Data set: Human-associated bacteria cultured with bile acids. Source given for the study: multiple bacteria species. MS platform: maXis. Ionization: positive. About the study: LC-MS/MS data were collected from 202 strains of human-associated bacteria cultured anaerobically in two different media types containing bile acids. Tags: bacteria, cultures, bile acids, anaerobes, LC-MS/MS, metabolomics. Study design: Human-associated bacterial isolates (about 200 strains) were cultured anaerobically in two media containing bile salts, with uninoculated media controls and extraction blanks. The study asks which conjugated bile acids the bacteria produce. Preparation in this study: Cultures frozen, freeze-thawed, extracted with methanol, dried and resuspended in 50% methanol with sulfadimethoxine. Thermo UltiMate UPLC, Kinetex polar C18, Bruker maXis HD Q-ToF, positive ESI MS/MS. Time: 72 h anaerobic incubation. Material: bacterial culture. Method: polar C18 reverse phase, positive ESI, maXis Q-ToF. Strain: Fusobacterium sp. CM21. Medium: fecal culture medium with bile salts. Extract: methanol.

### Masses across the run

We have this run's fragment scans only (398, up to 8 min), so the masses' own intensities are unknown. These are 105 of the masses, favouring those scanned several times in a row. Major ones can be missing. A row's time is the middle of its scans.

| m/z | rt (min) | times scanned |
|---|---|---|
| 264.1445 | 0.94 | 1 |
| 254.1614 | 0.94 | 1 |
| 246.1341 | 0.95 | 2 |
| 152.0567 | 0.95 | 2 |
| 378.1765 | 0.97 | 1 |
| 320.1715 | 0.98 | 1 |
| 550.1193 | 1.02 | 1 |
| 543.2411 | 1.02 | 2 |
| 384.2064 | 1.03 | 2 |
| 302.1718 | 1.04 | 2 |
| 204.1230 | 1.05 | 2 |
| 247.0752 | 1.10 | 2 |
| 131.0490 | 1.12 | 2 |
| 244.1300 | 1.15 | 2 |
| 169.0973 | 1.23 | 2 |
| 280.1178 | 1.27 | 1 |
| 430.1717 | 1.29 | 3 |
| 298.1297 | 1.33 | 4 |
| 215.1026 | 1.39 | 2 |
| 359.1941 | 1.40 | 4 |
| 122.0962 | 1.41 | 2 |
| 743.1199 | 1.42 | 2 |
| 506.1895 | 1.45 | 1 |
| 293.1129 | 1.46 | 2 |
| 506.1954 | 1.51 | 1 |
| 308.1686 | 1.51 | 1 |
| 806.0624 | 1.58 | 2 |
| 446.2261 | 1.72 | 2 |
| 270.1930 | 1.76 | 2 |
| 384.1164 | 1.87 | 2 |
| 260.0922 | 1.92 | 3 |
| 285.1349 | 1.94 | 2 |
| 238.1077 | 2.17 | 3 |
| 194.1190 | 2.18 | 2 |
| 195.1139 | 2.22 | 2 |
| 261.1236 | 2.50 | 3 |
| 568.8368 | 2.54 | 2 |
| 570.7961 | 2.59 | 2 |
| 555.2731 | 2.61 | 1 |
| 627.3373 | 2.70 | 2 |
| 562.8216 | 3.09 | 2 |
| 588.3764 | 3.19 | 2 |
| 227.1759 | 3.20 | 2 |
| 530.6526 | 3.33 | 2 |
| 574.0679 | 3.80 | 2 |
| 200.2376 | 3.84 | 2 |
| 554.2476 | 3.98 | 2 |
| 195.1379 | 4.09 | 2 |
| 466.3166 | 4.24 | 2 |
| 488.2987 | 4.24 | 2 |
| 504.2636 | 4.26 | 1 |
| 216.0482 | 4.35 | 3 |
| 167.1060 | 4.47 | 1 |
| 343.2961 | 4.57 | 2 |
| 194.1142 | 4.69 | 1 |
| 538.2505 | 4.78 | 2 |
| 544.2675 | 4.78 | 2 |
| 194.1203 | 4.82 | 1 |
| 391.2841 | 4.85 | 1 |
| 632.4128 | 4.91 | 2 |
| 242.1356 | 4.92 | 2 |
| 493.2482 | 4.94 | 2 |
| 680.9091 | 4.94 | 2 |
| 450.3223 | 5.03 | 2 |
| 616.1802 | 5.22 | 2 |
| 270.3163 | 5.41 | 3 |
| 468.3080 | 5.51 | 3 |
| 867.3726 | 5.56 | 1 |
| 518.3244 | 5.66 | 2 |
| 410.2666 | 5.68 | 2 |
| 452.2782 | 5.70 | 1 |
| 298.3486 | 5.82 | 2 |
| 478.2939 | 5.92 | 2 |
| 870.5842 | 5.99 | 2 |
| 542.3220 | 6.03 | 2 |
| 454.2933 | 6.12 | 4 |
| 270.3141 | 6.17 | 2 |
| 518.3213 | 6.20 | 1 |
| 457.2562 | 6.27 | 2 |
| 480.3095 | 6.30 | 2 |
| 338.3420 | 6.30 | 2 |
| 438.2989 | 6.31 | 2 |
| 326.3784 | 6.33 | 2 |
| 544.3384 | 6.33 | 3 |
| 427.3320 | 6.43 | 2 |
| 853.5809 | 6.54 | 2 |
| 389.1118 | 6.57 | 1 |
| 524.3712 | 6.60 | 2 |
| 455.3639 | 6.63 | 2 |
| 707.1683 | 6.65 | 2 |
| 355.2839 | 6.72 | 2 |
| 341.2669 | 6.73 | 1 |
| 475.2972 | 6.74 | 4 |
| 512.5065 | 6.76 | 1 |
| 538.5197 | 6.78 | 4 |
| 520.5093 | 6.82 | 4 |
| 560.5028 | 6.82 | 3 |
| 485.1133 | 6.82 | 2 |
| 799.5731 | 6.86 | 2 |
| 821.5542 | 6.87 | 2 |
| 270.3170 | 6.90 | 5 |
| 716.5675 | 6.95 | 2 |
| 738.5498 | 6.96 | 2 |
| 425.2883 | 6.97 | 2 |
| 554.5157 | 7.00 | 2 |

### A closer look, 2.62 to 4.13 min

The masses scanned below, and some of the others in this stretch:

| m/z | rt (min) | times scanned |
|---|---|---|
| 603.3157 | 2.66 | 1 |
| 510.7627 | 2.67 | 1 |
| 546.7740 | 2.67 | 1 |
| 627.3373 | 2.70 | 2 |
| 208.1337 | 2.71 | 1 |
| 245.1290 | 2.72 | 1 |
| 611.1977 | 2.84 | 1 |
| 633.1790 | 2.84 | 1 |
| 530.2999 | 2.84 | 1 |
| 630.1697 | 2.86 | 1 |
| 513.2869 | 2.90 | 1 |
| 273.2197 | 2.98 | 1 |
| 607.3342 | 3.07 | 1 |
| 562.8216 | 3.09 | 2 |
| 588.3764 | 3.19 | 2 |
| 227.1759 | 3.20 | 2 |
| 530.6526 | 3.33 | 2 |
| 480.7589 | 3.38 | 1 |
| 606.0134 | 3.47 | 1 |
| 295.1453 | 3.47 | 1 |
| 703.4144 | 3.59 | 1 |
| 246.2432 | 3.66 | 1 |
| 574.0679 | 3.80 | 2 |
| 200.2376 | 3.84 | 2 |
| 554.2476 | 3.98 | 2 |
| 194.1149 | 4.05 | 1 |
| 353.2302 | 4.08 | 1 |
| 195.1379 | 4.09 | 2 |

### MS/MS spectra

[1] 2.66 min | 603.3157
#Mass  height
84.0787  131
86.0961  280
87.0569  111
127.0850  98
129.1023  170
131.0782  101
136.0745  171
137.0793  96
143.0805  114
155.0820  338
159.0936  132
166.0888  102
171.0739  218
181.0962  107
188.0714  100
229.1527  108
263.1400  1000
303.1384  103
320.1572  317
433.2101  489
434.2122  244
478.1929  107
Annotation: C29H43N6O8+; most likely C29H42N6O8 as [M+H]+. No structure assigned. Class: Carboxylic acids and derivatives. This scan alone may not settle the call.

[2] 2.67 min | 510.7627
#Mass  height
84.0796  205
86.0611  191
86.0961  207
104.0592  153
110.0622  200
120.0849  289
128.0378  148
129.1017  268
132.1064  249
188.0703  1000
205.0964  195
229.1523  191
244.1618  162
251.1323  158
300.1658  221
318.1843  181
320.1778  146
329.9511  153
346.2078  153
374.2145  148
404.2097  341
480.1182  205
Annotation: Low-mass fragments fit 86.0961 C5H12N+. Often a marker: 86.0961 (leucine or isoleucine immonium); isomers are possible. No formula scored well. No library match.

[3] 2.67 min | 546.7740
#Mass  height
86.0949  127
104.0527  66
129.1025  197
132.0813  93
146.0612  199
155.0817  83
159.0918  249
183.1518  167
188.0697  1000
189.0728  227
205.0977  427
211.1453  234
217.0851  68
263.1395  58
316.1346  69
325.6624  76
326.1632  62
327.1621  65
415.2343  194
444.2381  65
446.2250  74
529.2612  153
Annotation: Low-mass fragments fit 159.0918 C10H11N2+, 155.0817 C7H11N2O2+, 132.0813 C9H10N+, 129.1025 C6H13N2O+. Often a marker: 159.0918 (tryptophan immonium); isomers are possible. No formula scored well. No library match.

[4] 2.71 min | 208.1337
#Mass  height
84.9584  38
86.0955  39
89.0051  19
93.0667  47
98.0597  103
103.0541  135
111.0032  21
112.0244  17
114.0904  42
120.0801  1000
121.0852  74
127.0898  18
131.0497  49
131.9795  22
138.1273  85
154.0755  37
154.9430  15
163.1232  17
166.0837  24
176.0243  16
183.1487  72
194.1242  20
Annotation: Ion formula C12H18NO2+; adduct and structure open. This scan alone may not settle the call.

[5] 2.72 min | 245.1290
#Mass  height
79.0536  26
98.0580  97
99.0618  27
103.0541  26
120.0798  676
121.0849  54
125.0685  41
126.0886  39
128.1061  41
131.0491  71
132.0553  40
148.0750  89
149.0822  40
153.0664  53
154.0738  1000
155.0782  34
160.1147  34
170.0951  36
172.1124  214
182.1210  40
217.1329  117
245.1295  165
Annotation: Precursor loses CO to 217.1329. [M+H]+ of C14H16N2O2; a weak lead is cyclo(L-Phe-D-Pro), O=C1NC(Cc2ccccc2)C(=O)N2CCCC12 or something close to it. This scan alone may not settle the call.

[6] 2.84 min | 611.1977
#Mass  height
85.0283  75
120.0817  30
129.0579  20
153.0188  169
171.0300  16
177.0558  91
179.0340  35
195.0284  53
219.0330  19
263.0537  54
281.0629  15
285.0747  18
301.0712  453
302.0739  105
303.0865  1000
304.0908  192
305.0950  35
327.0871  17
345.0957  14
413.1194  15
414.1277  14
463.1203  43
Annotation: Fragment formulas: 303.0865 C16H15O6+, 301.0712 C16H13O6+, 153.0188 C7H5O4+. [M+H]+ of C28H34O15; a weak lead is Hesperidin, COc1ccc(C2CC(=O)c3c(O)cc(OC4OC(COC5OC(C)C(O)C(O)C5O)C(O)C(O)C4O)cc3O2)cc1O or something close to it. Class: Flavonoids.

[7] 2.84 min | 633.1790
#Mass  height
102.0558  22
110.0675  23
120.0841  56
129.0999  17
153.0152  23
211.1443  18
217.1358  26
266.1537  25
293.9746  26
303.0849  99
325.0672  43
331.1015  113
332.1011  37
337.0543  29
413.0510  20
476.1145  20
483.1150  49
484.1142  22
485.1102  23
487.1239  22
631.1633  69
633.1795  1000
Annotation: Comes out with scan 6, and together they fit one molecule, C28H34O15, as [M+H]+ there and [M+Na]+ here. From this scan alone: No formula scored well. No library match.

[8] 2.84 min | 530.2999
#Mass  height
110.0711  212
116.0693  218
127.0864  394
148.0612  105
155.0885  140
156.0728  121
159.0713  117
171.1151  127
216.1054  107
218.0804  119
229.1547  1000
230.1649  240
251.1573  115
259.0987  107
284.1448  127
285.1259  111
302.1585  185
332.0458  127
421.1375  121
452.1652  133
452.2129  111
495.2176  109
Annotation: Tentative composition C27H40N5O6+. This scan alone may not settle the call.
Candidates for C27H39N5O6 [M+H]+, with the chance of each:
  CCC(C)C(NC(=O)C1CCCN1C(=O)C(Cc1ccccc1)NC(=O)C1CCCN1C(=O)CN)C(=O)O, p=10%
  CC(C)CC(NC(=O)C1CCCN1C(=O)C(Cc1ccccc1)NC(=O)C1CCCN1C(=O)CN)C(=O)O, p=5%
  CC=C(NC(=O)C(C)N)C(=O)NC(Cc1ccccc1)C(=O)N1CCCC1C(=O)NC(CC(C)C)C(=O)O (in silico), p=4%
  other, p=81%

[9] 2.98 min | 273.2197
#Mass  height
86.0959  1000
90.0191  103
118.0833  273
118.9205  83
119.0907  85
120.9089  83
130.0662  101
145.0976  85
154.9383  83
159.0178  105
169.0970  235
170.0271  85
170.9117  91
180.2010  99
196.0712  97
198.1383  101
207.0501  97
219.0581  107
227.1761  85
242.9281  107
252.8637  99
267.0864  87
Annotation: No formula scored well. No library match.

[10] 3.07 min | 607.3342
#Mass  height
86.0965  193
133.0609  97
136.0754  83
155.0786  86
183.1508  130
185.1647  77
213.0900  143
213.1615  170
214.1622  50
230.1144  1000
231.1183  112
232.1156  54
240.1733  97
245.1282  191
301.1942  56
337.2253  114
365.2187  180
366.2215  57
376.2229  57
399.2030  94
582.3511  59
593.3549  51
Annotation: Low-mass fragments fit 136.0754 C8H10NO+, 86.0965 C5H12N+. Often a marker: 86.0965 (leucine or isoleucine immonium); isomers are possible. No formula scored well. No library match.

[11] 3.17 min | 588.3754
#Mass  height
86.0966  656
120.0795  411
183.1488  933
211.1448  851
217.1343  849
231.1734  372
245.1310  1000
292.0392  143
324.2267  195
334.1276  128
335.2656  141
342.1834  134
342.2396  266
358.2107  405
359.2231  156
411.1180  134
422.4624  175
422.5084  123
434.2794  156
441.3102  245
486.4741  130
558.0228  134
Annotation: Peaks explained: 217.1343 C13H17N2O+, 211.1448 C11H19N2O2+, 183.1488 C10H19N2O+. Tentative composition C31H50N5O6+. Class: Polypeptides.

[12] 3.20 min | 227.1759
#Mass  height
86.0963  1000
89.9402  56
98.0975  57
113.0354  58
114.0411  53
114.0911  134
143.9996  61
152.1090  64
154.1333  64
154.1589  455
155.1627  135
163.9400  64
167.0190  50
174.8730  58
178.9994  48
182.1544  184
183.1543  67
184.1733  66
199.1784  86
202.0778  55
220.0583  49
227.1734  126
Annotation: Precursor loses CH3NO to 182.1544. C12H23N2O2+; most likely C12H22N2O2 as [M+H]+. No structure assigned. Class: Carboxylic acids and derivatives. This scan alone may not settle the call.

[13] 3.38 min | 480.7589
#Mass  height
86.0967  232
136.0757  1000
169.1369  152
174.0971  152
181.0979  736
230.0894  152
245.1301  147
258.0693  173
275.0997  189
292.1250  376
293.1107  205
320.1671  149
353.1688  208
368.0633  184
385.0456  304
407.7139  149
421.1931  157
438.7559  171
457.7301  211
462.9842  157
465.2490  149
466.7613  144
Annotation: Low-mass fragments fit 136.0757 C8H10NO+, 86.0967 C5H12N+. Often a marker: 136.0757 (tyrosine immonium), 86.0967 (leucine or isoleucine immonium); isomers are possible. No formula scored well. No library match.

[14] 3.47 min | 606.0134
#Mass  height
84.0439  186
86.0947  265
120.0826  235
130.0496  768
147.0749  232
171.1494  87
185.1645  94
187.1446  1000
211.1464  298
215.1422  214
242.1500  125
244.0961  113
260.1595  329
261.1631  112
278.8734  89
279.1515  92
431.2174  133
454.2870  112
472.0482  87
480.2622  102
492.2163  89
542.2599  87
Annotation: Low-mass fragments fit 171.1494 C9H19N2O+, 130.0496 C5H8NO3+, 84.0439 C4H6NO+. Often a marker: 84.0439 (glutamate or glutamine fragment); isomers are possible. No formula scored well. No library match.

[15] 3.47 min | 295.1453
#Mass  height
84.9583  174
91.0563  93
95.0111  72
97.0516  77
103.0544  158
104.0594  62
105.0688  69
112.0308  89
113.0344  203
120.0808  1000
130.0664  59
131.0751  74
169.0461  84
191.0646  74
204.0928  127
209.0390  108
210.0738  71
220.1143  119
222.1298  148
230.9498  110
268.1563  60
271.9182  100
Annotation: C18H19N2O2+; most likely C18H18N2O2 as [M+H]+. No structure assigned. This scan alone may not settle the call.

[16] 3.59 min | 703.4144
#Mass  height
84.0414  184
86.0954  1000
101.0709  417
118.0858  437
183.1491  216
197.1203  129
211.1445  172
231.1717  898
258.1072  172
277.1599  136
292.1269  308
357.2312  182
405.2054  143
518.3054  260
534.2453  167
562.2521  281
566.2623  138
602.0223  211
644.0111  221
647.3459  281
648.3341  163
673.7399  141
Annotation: Low-mass fragments fit 118.0858 C5H12NO2+, 101.0709 C4H9N2O+. No formula scored well. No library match.

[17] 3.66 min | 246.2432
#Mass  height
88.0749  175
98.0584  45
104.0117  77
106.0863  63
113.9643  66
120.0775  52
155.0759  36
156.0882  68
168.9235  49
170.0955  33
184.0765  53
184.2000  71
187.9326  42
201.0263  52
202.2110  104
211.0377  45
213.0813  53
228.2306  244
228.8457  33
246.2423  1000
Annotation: Peaks explained: 106.0863 C4H12NO2+, 88.0749 C4H10NO+. Tentative composition C14H32NO2+.

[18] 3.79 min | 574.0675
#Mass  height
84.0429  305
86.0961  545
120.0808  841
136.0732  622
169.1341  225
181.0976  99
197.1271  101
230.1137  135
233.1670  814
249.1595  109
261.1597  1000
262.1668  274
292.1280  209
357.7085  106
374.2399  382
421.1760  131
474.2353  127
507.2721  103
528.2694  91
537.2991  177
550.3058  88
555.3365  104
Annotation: Low-mass fragments fit 169.1341 C9H17N2O+, 120.0808 C8H10N+, 86.0961 C5H12N+. Often a marker: 120.0808 (phenylalanine immonium), 86.0961 (leucine or isoleucine immonium); isomers are possible. No formula scored well. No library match.

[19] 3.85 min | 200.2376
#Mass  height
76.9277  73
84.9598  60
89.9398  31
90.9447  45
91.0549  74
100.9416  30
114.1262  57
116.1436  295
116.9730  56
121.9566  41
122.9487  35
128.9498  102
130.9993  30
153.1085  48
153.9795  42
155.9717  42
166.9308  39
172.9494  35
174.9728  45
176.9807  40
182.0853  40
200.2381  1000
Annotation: Tentative composition C13H30N+.

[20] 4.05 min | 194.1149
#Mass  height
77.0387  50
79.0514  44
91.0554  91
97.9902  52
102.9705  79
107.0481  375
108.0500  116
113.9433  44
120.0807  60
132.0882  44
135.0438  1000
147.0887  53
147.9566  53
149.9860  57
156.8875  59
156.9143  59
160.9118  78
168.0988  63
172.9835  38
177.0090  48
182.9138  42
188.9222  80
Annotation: Low-mass fragments fit 120.0807 C8H10N+. No formula scored well. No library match.

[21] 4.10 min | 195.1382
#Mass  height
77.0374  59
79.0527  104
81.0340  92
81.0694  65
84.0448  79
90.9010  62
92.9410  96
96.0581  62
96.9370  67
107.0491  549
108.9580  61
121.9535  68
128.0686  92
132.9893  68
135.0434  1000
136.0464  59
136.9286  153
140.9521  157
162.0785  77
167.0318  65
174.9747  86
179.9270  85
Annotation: Fragments: 107.0491 C7H7O+, 81.0694 C6H9+, 81.0340 C5H5O+. Tentative composition C12H19O2+. Some main peaks are unassigned, so the spectrum may be mixed.

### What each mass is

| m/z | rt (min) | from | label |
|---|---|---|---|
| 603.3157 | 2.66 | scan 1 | probably C29H42N6O8 [M+H]+ |
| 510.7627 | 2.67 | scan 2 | unlabelled |
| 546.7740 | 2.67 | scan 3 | unlabelled |
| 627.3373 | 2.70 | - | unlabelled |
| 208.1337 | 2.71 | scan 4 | probably C12H18NO2+ |
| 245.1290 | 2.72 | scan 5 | tentatively cyclo(L-Phe-D-Pro) or an isomer, C14H16N2O2 [M+H]+ |
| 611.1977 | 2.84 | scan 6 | tentatively Hesperidin or an isomer, C28H34O15 [M+H]+ |
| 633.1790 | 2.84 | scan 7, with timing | probably [M+Na]+ of the molecule that gives 611.1977 (tentatively Hesperidin or an isomer) |
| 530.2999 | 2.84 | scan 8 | tentatively C27H40N5O6+ |
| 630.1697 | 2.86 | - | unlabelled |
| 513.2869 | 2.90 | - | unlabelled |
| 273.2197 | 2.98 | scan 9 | unlabelled |
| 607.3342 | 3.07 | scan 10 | unlabelled |
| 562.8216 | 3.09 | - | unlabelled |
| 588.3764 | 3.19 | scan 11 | tentatively C31H50N5O6+ |
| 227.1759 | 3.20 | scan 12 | probably C12H22N2O2 [M+H]+ |
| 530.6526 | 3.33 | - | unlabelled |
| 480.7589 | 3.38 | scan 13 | unlabelled |
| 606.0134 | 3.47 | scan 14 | unlabelled |
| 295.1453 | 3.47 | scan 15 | probably C18H18N2O2 [M+H]+ |
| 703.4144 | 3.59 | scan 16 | unlabelled |
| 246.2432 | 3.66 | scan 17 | tentatively C14H32NO2+ |
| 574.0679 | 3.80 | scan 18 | unlabelled |
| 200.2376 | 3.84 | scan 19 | tentatively C13H30N+ |
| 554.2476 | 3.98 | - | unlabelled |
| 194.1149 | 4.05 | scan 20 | unlabelled |
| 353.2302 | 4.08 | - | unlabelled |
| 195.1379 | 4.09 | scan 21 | tentatively C12H19O2+ (the spectrum may be mixed) |

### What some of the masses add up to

- At 2.84 min, 2 masses probably come from one molecule, tentatively Hesperidin or an isomer (C28H34O15): 611.1977 [M+H]+ and 633.1790 [M+Na]+.